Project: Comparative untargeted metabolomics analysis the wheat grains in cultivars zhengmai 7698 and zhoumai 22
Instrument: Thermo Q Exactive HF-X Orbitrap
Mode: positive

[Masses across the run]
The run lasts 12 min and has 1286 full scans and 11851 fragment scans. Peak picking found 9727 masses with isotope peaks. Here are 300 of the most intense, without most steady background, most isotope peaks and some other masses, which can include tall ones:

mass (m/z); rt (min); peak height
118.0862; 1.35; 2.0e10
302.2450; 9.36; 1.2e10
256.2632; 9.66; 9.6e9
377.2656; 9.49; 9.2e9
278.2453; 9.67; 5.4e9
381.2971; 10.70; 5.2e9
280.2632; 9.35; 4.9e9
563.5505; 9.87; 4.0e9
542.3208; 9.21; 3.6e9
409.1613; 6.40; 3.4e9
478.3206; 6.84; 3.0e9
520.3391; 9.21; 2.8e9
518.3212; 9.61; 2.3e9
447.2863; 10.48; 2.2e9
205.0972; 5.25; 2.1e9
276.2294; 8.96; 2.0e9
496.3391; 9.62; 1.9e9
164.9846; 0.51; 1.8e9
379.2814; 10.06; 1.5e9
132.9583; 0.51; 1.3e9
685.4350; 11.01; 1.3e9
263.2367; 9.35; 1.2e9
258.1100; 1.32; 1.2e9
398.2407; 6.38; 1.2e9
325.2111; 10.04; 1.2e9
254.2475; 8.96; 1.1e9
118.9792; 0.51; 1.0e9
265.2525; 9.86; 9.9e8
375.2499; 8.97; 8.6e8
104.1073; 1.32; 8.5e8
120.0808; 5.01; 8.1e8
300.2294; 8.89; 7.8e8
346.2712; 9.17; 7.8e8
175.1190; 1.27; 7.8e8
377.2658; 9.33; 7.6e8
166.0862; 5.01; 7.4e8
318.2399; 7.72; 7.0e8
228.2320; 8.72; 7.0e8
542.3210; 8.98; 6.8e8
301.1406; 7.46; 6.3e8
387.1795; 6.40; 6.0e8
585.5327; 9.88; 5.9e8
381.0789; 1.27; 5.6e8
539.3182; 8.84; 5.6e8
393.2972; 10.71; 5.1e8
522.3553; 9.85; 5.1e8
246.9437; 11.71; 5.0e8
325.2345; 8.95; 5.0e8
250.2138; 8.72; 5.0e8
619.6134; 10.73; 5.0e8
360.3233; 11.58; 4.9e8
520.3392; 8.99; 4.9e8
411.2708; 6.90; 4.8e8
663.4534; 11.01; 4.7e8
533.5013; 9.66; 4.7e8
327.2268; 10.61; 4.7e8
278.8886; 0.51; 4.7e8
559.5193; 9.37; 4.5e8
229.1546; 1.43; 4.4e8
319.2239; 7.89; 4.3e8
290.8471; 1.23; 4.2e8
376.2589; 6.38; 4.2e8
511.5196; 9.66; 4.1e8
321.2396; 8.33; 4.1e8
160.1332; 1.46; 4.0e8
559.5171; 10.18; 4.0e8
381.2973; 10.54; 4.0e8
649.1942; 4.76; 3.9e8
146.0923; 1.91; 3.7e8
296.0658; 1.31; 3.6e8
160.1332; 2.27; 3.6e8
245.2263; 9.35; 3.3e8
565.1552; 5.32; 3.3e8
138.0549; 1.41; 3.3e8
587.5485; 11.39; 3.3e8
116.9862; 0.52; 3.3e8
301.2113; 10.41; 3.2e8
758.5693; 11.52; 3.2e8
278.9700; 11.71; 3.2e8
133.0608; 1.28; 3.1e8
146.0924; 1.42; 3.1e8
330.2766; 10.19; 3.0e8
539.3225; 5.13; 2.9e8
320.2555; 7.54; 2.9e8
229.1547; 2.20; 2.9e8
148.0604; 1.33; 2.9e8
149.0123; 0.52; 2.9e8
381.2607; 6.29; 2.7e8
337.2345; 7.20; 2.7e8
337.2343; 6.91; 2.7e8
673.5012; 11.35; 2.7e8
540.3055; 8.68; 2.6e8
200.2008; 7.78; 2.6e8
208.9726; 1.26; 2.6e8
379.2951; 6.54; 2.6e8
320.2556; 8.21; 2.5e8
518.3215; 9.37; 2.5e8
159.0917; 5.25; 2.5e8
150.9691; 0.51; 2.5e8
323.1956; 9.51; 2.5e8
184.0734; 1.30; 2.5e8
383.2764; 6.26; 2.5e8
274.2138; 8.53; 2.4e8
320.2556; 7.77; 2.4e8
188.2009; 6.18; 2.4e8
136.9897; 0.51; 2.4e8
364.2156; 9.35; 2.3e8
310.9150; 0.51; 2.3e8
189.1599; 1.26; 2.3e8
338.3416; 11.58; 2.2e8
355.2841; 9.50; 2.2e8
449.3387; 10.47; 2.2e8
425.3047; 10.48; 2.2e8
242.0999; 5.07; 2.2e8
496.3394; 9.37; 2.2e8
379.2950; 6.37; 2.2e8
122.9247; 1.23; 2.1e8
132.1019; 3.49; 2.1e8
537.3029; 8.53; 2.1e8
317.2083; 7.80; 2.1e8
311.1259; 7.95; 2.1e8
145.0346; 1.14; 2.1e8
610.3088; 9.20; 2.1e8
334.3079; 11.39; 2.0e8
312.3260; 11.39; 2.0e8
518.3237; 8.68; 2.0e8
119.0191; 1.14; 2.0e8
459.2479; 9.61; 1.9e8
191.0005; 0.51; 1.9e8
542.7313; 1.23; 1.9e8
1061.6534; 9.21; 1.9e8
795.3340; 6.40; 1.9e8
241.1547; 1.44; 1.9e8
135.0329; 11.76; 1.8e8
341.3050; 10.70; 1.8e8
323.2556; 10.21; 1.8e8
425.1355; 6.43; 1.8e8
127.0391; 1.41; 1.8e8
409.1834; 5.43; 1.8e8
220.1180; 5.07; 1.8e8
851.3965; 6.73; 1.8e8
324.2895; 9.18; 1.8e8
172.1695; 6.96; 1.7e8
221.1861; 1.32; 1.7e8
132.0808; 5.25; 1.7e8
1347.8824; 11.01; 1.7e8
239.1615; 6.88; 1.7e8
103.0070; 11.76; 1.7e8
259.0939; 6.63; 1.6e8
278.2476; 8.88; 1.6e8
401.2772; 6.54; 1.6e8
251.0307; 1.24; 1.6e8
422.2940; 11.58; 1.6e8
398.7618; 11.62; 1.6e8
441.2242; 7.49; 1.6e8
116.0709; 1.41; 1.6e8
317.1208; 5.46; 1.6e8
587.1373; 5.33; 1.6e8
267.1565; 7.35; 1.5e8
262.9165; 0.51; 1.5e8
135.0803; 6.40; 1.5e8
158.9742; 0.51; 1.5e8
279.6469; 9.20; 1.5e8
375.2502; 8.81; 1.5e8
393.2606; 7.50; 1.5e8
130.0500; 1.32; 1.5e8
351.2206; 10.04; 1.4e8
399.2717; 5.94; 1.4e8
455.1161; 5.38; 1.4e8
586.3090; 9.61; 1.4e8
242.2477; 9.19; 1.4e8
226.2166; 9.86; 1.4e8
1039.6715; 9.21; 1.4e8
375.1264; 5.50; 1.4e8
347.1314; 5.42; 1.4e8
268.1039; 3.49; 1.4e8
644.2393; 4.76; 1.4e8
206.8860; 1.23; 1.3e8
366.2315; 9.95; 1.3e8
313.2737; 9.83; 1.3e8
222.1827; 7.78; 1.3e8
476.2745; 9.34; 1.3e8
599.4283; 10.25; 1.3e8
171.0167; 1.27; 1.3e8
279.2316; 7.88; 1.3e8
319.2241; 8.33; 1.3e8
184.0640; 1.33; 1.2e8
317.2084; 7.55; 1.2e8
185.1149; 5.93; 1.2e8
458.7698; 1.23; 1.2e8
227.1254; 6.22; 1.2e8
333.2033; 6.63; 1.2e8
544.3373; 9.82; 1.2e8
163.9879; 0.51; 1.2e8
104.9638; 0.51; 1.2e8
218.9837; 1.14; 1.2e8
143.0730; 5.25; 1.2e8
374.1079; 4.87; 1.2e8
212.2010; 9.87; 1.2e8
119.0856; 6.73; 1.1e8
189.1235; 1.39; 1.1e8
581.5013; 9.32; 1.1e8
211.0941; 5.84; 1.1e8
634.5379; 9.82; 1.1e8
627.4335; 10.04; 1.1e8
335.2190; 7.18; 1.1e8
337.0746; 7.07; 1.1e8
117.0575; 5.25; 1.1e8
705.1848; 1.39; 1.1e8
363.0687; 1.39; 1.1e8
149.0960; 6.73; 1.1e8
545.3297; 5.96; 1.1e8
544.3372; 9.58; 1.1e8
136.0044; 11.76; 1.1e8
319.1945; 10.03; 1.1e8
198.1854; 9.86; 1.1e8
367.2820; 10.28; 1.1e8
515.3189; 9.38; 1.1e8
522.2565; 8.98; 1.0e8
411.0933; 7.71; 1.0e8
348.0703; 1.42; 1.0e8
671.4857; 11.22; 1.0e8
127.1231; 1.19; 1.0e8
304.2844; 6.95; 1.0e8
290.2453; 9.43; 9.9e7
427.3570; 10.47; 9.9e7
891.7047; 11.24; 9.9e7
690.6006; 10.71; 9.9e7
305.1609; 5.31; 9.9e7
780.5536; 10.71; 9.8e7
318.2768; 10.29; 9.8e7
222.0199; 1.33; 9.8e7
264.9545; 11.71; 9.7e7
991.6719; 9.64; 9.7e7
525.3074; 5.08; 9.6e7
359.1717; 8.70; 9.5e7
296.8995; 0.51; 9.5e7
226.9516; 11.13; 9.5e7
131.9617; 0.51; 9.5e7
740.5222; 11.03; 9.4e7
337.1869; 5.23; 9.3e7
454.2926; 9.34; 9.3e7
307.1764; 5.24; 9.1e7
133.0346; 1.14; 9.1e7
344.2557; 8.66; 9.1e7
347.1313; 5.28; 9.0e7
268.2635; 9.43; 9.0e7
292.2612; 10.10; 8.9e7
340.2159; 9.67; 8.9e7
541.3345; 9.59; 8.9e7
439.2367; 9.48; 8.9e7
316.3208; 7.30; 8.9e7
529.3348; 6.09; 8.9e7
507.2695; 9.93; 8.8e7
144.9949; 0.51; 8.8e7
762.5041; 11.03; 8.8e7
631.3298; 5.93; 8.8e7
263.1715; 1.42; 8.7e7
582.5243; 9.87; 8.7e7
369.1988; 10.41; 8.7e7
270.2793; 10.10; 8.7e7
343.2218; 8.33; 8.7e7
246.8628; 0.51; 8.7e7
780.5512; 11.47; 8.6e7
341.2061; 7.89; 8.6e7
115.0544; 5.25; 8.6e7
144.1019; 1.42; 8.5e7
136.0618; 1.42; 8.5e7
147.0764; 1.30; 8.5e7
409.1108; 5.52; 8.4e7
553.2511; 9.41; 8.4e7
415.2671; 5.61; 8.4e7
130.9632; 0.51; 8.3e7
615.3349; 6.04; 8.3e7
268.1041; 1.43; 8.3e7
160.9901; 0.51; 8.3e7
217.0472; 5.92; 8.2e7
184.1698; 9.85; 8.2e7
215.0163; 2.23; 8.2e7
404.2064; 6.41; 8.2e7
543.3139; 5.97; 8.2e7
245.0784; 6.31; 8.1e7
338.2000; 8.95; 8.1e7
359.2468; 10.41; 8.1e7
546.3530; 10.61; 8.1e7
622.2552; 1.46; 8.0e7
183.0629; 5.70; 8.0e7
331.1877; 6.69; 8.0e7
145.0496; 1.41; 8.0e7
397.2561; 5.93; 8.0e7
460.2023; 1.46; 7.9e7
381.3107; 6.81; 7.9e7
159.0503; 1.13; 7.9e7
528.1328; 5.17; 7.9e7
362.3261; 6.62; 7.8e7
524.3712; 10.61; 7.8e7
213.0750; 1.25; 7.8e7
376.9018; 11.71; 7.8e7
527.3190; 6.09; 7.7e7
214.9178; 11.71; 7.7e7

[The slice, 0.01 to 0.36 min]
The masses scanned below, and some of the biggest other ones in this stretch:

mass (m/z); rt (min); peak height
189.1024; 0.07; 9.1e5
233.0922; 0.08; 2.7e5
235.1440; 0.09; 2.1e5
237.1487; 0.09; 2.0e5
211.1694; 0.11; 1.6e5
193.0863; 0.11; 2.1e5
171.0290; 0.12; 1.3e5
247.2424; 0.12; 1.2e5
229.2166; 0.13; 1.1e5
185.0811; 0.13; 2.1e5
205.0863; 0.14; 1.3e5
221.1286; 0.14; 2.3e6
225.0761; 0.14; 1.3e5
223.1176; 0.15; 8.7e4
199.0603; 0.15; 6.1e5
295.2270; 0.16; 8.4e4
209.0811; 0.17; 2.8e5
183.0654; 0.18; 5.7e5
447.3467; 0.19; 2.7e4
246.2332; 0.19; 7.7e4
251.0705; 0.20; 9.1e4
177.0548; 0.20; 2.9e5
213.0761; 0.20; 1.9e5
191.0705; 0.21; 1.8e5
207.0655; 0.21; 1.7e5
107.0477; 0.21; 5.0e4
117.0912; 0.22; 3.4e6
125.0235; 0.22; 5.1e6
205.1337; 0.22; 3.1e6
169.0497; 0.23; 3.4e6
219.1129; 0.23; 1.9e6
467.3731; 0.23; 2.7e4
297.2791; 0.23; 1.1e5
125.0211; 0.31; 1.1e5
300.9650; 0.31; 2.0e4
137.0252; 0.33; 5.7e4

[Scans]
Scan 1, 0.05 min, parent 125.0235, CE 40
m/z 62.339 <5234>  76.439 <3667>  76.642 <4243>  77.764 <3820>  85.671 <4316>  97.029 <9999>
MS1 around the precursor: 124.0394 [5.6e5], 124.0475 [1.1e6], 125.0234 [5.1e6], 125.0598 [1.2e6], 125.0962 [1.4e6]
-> Composition C6H5O3+; not identified further. Possibly formed in the source. Some main peaks are unassigned, so the spectrum may be mixed.

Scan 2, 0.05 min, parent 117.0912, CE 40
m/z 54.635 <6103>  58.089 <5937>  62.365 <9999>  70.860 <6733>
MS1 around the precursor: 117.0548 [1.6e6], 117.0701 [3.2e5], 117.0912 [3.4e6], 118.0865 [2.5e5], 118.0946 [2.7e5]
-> Best ion formula, uncertain: C6H13O2+. A better scan would help confirm this. Some main peaks are unassigned, so the spectrum may be mixed.

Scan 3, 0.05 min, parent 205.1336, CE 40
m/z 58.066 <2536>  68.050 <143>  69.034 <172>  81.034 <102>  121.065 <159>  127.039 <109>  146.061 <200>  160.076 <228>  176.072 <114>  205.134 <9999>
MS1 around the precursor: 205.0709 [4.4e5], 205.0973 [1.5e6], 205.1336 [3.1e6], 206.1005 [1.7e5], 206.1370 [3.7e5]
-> Likely formula C12H16N2O ([M+H]+, ion C12H17N2O+). Confidence 0.84.
Peak assignments:
  205.134 = C12H17N2O+ (precursor)
  160.076 = C10H10NO+ (loss of C2H7N)
  146.061 = C9H8NO+ (loss of C3H9N)
  121.065 = C8H9O+ (loss of C4H8N2)
  81.034 = C5H5O+
  69.034 = C4H5O+
  68.050 = C4H6N+
  58.066 = C3H8N+
Chance of each structure for C12H16N2O [M+H]+:
  N-Methylcytisine, CN1CC2CC(C1)c1cccc(=O)n1C2, p=45%
  not listed, p=55%

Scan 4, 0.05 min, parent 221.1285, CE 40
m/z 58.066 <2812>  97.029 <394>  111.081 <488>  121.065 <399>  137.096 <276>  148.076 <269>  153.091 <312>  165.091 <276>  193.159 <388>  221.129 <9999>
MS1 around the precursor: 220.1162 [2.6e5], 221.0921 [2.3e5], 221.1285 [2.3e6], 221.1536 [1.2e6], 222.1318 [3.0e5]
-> Likely formula C12H16N2O2 ([M+H]+, ion C12H17N2O2+). Confidence 0.87. The spectrum may be mixed.
Peak assignments:
  221.129 = C12H17N2O2+ (precursor)
  165.091 = C10H13O2+ (loss of C2H4N2)
  153.091 = C9H13O2+ (loss of C3H4N2)
  148.076 = C9H10NO+ (loss of C3H7NO)
  137.096 = C9H13O+ (loss of C3H4N2O)
  121.065 = C8H9O+
  111.081 = C7H11O+
  97.029 = C5H5O2+
  58.066 = C3H8N+
Chance of each structure for C12H16N2O2 [M+H]+:
  O=c1cccc2n1CC1CC2CN(CO)C1, p=43%
  C[N+]1([O-])CC2CC(C1)c1cccc(=O)n1C2, p=4%
  not listed, p=53%

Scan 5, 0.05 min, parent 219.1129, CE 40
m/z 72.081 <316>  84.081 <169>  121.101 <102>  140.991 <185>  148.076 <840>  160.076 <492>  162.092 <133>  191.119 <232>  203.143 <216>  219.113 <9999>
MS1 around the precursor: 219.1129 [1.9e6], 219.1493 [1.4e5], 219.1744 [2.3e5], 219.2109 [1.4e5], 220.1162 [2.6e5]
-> Tentatively N-Formylcytisine, O=CN1CC2CC(C1)c1cccc(=O)n1C2 (C12H14N2O2, [M+H]+). Confidence 0.54.
Peak assignments:
  219.113 = C12H15N2O2+ (precursor)
  191.119 = C11H15N2O+ (loss of CO)
  162.092 = C10H12NO+ (loss of C2H3NO)
  160.076 = C10H10NO+ (loss of C2H5NO)
  148.076 = C9H10NO+ (loss of C3H5NO)
  121.101 = C9H13+ (loss of C3H2N2O2)
  84.081 = C5H10N+
  72.081 = C4H10N+
Chance of each structure for C12H14N2O2 [M+H]+:
  N-Formylcytisine, O=CN1CC2CC(C1)c1cccc(=O)n1C2, p=54%
  O=CN1CC2Cc3cccc(=O)n3C(C2)C1, p=4%
  not listed, p=42%

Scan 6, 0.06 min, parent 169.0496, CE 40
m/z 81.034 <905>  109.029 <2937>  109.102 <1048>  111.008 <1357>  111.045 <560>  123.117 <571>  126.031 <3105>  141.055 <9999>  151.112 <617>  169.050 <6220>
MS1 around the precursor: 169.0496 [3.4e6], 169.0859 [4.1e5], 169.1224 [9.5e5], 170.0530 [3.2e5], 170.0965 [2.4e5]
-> Composition C8H9O4+; not identified further. Confidence 1.00.
Peak assignments:
  169.050 = C8H9O4+ (precursor)
  141.055 = C7H9O3+ (loss of CO)
  126.031 = C6H6O3+•
  111.045 = C6H7O2+ (loss of C2H2O2)
  111.008 = C5H3O3+ (loss of C3H6O)
  109.029 = C6H5O2+ (loss of C2H4O2)
  81.034 = C5H5O+ (loss of C3H4O3)

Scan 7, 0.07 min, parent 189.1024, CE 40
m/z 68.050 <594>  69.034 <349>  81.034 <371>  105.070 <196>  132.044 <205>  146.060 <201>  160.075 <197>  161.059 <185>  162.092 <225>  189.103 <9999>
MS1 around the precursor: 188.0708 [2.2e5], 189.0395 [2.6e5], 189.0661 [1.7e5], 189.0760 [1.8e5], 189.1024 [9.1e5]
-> Best ion formula, uncertain: C11H13N2O+. Confidence 0.83. The spectrum may be mixed.
Peak assignments:
  189.103 = C11H13N2O+ (precursor)
  162.092 = C10H12NO+ (loss of HCN)
  160.075 = C10H10NO+ (loss of CH3N)
  146.060 = C9H8NO+ (loss of C2H5N)
  132.044 = C8H6NO+ (loss of C3H7N)
  105.070 = C8H9+ (loss of C3H4N2O)
  81.034 = C5H5O+
  69.034 = C4H5O+
  68.050 = C4H6N+

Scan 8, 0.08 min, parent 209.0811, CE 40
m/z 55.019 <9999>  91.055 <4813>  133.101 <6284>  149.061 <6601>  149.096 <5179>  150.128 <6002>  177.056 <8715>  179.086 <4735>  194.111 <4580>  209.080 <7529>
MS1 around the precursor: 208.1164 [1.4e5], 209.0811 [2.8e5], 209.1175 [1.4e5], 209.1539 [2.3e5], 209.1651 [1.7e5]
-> Best ion formula, uncertain: C11H13O4+. Confidence 0.79. The spectrum may be mixed.
Peak assignments:
  209.080 = C11H13O4+ (precursor)
  177.056 = C10H9O3+ (loss of CH4O)
  149.061 = C9H9O2+ (loss of C2H4O2)
  91.055 = C7H7+
  55.019 = C3H3O+
Chance of each structure for C11H12O4 [M+H]+:
  Biscogniphthalide D, COCc1cc(C)c(O)c2c1COC2=O, p=10%
  COC(=O)c1c(C)oc2c1C(=O)CCC2, p=7%
  COC(=O)C=C1OC(=O)C2=C1CCCC2, p=6%
  not listed, p=77%

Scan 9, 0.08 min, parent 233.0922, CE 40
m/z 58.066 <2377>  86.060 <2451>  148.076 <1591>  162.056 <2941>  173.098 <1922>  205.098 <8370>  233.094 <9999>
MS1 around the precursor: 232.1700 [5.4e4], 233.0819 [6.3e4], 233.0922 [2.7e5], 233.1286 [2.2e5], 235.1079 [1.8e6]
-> Best ion formula, uncertain: C12H13N2O3+. Confidence 0.53. The spectrum may be mixed.
Peak assignments:
  233.094 = C12H13N2O3+ (precursor)
  205.098 = C11H13N2O2+ (loss of CO)
  162.056 = C9H8NO2+ (loss of C3H5NO)
  148.076 = C9H10NO+ (loss of C3H3NO2)
  86.060 = C4H8NO+
  58.066 = C3H8N+

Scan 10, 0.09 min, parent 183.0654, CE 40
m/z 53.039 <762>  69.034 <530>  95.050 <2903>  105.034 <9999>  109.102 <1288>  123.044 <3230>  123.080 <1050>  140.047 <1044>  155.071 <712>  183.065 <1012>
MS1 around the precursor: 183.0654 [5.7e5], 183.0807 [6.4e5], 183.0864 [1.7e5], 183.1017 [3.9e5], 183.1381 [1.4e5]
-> Likely formula C9H10O4 ([M+H]+, ion C9H11O4+). Confidence 0.98.
Peak assignments:
  183.065 = C9H11O4+ (precursor)
  155.071 = C8H11O3+ (loss of CO)
  140.047 = C7H8O3+•
  123.044 = C7H7O2+ (loss of C2H4O2)
  105.034 = C7H5O+ (loss of C2H6O3)
  95.050 = C6H7O+ (loss of C3H4O3)
  69.034 = C4H5O+
  53.039 = C4H5+

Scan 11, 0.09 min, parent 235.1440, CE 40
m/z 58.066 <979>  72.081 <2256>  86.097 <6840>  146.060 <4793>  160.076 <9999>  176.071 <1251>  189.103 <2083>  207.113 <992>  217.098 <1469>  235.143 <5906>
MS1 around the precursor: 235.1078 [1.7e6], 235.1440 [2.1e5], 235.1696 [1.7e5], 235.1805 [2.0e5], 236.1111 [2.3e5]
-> Tentatively CC(O)CNCCc1c[nH]c2ccc(O)cc12 (C13H18N2O2, [M+H]+). Confidence 0.52. The spectrum may be mixed.
Peak assignments:
  235.143 = C13H19N2O2+ (precursor)
  207.113 = C11H15N2O2+ (loss of C2H4)
  189.103 = C11H13N2O+ (loss of C2H6O)
  176.071 = C10H10NO2+ (loss of C3H9N)
  160.076 = C10H10NO+ (loss of C3H9NO)
  146.060 = C9H8NO+ (loss of C4H11NO)
  86.097 = C5H12N+
  72.081 = C4H10N+
  58.066 = C3H8N+
Chance of each structure for C13H18N2O2 [M+H]+:
  CC(O)CNCCc1c[nH]c2ccc(O)cc12, p=52%
  CC(CO)NCCc1c[nH]c2ccc(O)cc12, p=4%
  not listed, p=44%

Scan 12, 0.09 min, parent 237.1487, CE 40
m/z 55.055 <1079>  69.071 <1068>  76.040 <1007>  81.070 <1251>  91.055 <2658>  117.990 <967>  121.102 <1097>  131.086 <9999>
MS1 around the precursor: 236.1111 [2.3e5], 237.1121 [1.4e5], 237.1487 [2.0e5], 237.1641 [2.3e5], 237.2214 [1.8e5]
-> Likely formula C14H20O3 ([M+H]+, ion C14H21O3+). Confidence 0.91.
Peak assignments:
  131.086 = C10H11+
  121.102 = C9H13+
  91.055 = C7H7+
  81.070 = C6H9+
  69.071 = C5H9+
  55.055 = C4H7+

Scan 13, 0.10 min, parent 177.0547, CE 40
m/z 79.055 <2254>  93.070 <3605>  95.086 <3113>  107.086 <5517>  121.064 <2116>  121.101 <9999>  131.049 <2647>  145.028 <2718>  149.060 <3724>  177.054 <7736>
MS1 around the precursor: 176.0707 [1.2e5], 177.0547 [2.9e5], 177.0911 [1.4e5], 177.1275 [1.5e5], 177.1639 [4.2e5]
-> Composition C10H9O3+; not identified further. A better scan would help confirm this. The spectrum may be mixed.

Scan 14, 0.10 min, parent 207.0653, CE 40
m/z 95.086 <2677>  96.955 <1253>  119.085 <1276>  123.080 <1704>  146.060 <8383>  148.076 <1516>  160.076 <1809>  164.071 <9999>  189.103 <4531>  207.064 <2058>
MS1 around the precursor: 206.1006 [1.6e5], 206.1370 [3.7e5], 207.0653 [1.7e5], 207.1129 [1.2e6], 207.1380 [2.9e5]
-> Best ion formula, uncertain: C11H11O4+. This ion alone may not settle the call. The spectrum may be mixed.

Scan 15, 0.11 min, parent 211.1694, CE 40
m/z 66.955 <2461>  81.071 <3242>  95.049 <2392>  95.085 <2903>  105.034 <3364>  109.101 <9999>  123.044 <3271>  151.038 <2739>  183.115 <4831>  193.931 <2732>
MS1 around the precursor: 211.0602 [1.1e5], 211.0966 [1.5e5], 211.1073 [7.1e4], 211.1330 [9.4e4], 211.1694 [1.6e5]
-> Best ion formula, uncertain: C13H23O2+. The spectrum may be mixed.

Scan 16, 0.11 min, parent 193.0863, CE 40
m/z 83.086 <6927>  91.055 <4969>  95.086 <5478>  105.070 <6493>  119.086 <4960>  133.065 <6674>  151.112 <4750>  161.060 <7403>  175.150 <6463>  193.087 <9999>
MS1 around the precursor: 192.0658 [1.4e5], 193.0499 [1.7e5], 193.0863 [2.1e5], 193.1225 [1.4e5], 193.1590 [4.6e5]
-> Best ion formula, uncertain: C11H13O3+. Confidence 0.83. The spectrum may be mixed.
Peak assignments:
  193.087 = C11H13O3+ (precursor)
  161.060 = C10H9O2+ (loss of CH4O)
  133.065 = C9H9O+ (loss of C2H4O2)
  119.086 = C9H11+ (loss of C2H2O3)
  105.070 = C8H9+ (loss of C3H4O3)
  95.086 = C7H11+ (loss of C4H2O3)
  91.055 = C7H7+

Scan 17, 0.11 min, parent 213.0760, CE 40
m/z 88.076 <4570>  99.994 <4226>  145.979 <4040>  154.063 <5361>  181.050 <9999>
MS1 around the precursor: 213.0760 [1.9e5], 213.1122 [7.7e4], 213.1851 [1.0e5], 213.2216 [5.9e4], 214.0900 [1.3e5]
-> Composition C10H13O5+; not identified further. Confidence 0.92.
Peak assignments:
  181.050 = C9H9O4+ (loss of CH4O)
  154.063 = C8H10O3+•
Chance of each structure for C10H12O5 [M+H]+:
  Methyl syringate, COC(=O)c1cc(OC)c(O)c(OC)c1, p=41%
  COC(=O)c1cc(O)c(OC)c(OC)c1, p=6%
  not listed, p=53%

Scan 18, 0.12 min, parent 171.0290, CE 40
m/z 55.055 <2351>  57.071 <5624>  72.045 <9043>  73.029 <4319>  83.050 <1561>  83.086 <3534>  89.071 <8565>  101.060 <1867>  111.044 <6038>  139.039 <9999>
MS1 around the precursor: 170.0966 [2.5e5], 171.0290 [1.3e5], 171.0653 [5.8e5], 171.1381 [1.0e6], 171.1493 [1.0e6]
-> Best ion formula, uncertain: C7H7O5+. The spectrum may be mixed.

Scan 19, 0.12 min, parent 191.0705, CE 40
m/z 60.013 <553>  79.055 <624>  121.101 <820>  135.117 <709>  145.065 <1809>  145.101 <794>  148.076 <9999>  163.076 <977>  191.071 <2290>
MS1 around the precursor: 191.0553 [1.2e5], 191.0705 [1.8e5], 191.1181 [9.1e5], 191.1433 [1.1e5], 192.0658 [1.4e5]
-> Best ion formula, uncertain: C11H11O3+. This ion alone may not settle the call. The spectrum may be mixed.

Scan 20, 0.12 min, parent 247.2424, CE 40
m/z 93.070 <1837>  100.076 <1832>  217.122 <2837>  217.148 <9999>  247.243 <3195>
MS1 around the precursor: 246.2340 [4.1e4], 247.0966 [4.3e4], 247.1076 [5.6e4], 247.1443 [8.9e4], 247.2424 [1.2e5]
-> Best ion formula, uncertain: C18H31+. A better scan would help confirm this. The spectrum may be mixed.

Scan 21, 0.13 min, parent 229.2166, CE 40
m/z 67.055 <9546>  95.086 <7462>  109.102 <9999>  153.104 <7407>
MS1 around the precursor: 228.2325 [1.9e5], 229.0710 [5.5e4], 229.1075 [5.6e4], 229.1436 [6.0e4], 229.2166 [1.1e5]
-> Composition C14H29O2+; not identified further. Confidence 0.92.
Peak assignments:
  109.102 = C8H13+
  95.086 = C7H11+
  67.055 = C5H7+
Chance of each structure for C14H28O2 [M+H]+:
  4,8-Dimethyl-dodecanoic acid, CCCCC(C)CCCC(C)CCC(=O)O, p=28%
  Myristic acid, CCCCCCCCCCCCCC(=O)O, p=4%
  not listed, p=68%

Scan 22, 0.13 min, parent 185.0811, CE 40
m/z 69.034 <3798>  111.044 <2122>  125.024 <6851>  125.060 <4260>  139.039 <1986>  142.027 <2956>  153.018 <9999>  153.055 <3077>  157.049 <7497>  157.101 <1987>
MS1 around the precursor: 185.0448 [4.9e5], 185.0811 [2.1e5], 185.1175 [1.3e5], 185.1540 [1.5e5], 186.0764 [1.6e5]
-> Likely formula C9H12O4 ([M+H]+, ion C9H13O4+). Confidence 0.79. The spectrum may be mixed.
Peak assignments:
  157.049 = C7H9O4+ (loss of C2H4)
  153.055 = C8H9O3+ (loss of CH4O)
  142.027 = C6H6O4+•
  139.039 = C7H7O3+ (loss of C2H6O)
  125.060 = C7H9O2+ (loss of C2H4O2)
  125.024 = C6H5O3+ (loss of C3H8O)
  111.044 = C6H7O2+ (loss of C3H6O2)
  69.034 = C4H5O+

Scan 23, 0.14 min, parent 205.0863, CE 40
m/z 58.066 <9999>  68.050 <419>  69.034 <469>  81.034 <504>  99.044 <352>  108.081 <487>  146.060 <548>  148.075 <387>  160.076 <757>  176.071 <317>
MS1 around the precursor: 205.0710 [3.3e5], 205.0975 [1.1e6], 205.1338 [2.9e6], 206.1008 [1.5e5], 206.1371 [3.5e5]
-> By mass alone: 81.034 C5H5O+, 58.066 C3H8N+. The spectrum may be mixed.

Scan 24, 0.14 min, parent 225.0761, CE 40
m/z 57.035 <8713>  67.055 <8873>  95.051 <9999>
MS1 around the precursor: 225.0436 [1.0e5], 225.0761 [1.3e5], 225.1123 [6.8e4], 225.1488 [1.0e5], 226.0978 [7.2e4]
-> Best ion formula, uncertain: C11H13O5+. Confidence 0.71. The spectrum may be mixed.
Peak assignments:
  67.055 = C5H7+
  57.035 = C3H5O+
Chance of each structure for C11H12O5 [M+H]+:
  C=C1CC(=O)C(OC(=O)C=CC(=O)OC)C1, p=28%
  not listed, p=72%

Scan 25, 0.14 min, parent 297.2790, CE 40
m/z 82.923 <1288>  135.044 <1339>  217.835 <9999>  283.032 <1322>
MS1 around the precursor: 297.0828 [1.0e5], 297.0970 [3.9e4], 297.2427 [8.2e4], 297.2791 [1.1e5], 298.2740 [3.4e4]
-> Best ion formula, uncertain: C19H37O2+. Some main peaks are unassigned, so the spectrum may be mixed. The spectrum may be mixed.

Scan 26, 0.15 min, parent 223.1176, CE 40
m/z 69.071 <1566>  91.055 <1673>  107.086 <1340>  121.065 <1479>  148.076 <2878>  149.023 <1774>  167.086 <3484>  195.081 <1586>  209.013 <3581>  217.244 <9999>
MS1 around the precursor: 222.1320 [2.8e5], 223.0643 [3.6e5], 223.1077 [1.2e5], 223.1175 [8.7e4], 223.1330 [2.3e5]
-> No annotation. The spectrum may be mixed.

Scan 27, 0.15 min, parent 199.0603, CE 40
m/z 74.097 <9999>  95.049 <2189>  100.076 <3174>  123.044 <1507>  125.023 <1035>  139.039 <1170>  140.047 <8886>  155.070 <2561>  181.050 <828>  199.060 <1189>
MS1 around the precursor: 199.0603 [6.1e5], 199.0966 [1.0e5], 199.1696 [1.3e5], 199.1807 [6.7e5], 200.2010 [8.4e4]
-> [M+H]+ of C9H10O5, probably Syringic acid, COc1cc(C(=O)O)cc(OC)c1O. Confidence 0.75. Class: Benzene and substituted derivatives. The spectrum may be mixed.
Peak assignments:
  199.060 = C9H11O5+ (precursor)
  181.050 = C9H9O4+ (loss of H2O)
  155.070 = C8H11O3+ (loss of CO2)
  140.047 = C7H8O3+•
  139.039 = C7H7O3+ (loss of C2H4O2)
  125.023 = C6H5O3+ (loss of C3H6O2)
  123.044 = C7H7O2+ (loss of C2H4O3)
  95.049 = C6H7O+
Chance of each structure for C9H10O5 [M+H]+:
  Syringic acid, COc1cc(C(=O)O)cc(OC)c1O, p=75%
  3-Hydroxy-4,5-dimethoxybenzoic acid, COc1cc(C(=O)O)cc(O)c1OC, p=5%
  not listed, p=20%

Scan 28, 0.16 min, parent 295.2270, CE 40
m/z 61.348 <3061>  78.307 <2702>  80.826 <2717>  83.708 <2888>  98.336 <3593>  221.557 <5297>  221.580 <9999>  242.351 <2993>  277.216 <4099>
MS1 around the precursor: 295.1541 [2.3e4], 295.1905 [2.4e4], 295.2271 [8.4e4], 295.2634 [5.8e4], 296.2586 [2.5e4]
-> Best ion formula, uncertain: C18H31O3+. A better scan would help confirm this. Some main peaks are unassigned, so the spectrum may be mixed. The spectrum may be mixed.

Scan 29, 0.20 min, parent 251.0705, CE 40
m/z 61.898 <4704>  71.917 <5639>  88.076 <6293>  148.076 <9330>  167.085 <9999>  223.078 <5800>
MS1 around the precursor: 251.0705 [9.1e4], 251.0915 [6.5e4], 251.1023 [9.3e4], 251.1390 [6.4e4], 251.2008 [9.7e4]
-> Best ion formula, uncertain: C16H11O3+. Possibly formed in the source. The spectrum may be mixed.

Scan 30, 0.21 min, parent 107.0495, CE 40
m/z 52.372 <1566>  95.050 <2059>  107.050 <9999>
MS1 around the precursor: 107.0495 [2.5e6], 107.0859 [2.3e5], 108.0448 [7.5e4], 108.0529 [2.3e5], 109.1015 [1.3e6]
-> Composition C7H7O+; not identified further. A better scan would help confirm this. Confidence 0.90.

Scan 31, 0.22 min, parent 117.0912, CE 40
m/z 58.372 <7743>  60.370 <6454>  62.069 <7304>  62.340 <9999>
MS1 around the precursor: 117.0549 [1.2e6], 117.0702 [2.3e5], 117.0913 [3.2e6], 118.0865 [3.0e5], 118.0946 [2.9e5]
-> Best ion formula, uncertain: C6H13O2+. A better scan would help confirm this. Some main peaks are unassigned, so the spectrum may be mixed.

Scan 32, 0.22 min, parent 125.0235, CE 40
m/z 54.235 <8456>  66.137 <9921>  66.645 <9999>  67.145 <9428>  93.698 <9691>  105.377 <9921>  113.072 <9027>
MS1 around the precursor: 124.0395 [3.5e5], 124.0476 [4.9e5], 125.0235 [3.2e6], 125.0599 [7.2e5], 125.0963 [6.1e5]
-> Best ion formula, uncertain: C6H5O3+. Possibly formed in the source. Some main peaks are unassigned, so the spectrum may be mixed.

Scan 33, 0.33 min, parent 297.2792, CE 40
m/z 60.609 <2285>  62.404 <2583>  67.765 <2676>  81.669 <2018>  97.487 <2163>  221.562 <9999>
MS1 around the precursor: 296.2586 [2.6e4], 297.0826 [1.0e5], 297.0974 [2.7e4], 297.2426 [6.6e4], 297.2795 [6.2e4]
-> Best ion formula, uncertain: C19H37O2+. A better scan would help confirm this. Some main peaks are unassigned, so the spectrum may be mixed. The spectrum may be mixed.

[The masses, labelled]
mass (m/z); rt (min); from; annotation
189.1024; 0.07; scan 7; tentatively C11H13N2O+ (the spectrum may be mixed)
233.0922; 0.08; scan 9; tentatively C12H13N2O3+ (the spectrum may be mixed)
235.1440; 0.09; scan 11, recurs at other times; tentatively CC(O)CNCCc1c[nH]c2ccc(O)cc12, C13H18N2O2 [M+H]+ (the spectrum may be mixed) (perhaps background, or a peak's tail)
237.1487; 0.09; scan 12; probably C14H20O3 [M+H]+
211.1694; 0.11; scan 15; tentatively C13H23O2+ (the spectrum may be mixed)
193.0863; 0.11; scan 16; tentatively C11H13O3+ (the spectrum may be mixed)
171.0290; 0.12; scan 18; tentatively C7H7O5+ (the spectrum may be mixed)
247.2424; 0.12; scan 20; tentatively C18H31+ (the spectrum may be mixed)
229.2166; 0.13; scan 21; C14H29O2+
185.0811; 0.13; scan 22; probably C9H12O4 [M+H]+ (the spectrum may be mixed)
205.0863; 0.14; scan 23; unknown
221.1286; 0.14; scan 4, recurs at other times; probably C12H16N2O2 [M+H]+ (the spectrum may be mixed) (perhaps background, or a peak's tail)
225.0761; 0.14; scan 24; tentatively C11H13O5+ (the spectrum may be mixed)
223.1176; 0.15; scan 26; unknown
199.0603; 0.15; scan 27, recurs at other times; likely Syringic acid, C9H10O5 [M+H]+ (the spectrum may be mixed) (perhaps background, or a peak's tail)
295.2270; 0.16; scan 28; tentatively C18H31O3+ (the spectrum may be mixed)
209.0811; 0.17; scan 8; tentatively C11H13O4+ (the spectrum may be mixed)
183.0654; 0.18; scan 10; probably C9H10O4 [M+H]+
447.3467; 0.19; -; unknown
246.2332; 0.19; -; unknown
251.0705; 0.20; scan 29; tentatively C16H11O3+ (the spectrum may be mixed)
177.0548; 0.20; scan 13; probably C10H9O3+ (the spectrum may be mixed)
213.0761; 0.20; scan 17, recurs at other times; C10H13O5+ (perhaps background, or a peak's tail)
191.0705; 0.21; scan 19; tentatively C11H11O3+ (the spectrum may be mixed)
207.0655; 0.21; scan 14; tentatively C11H11O4+ (the spectrum may be mixed)
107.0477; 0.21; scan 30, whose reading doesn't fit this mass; unknown
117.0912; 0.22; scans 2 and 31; tentatively C6H13O2+ (the spectrum may be mixed)
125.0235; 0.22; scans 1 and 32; probably C6H5O3+ (the spectrum may be mixed)
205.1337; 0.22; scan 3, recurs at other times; probably C12H16N2O [M+H]+ (perhaps background, or a peak's tail)
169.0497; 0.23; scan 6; C8H9O4+
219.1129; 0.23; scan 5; tentatively N-Formylcytisine, C12H14N2O2 [M+H]+
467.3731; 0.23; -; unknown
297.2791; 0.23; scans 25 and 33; tentatively C19H37O2+ (the spectrum may be mixed)
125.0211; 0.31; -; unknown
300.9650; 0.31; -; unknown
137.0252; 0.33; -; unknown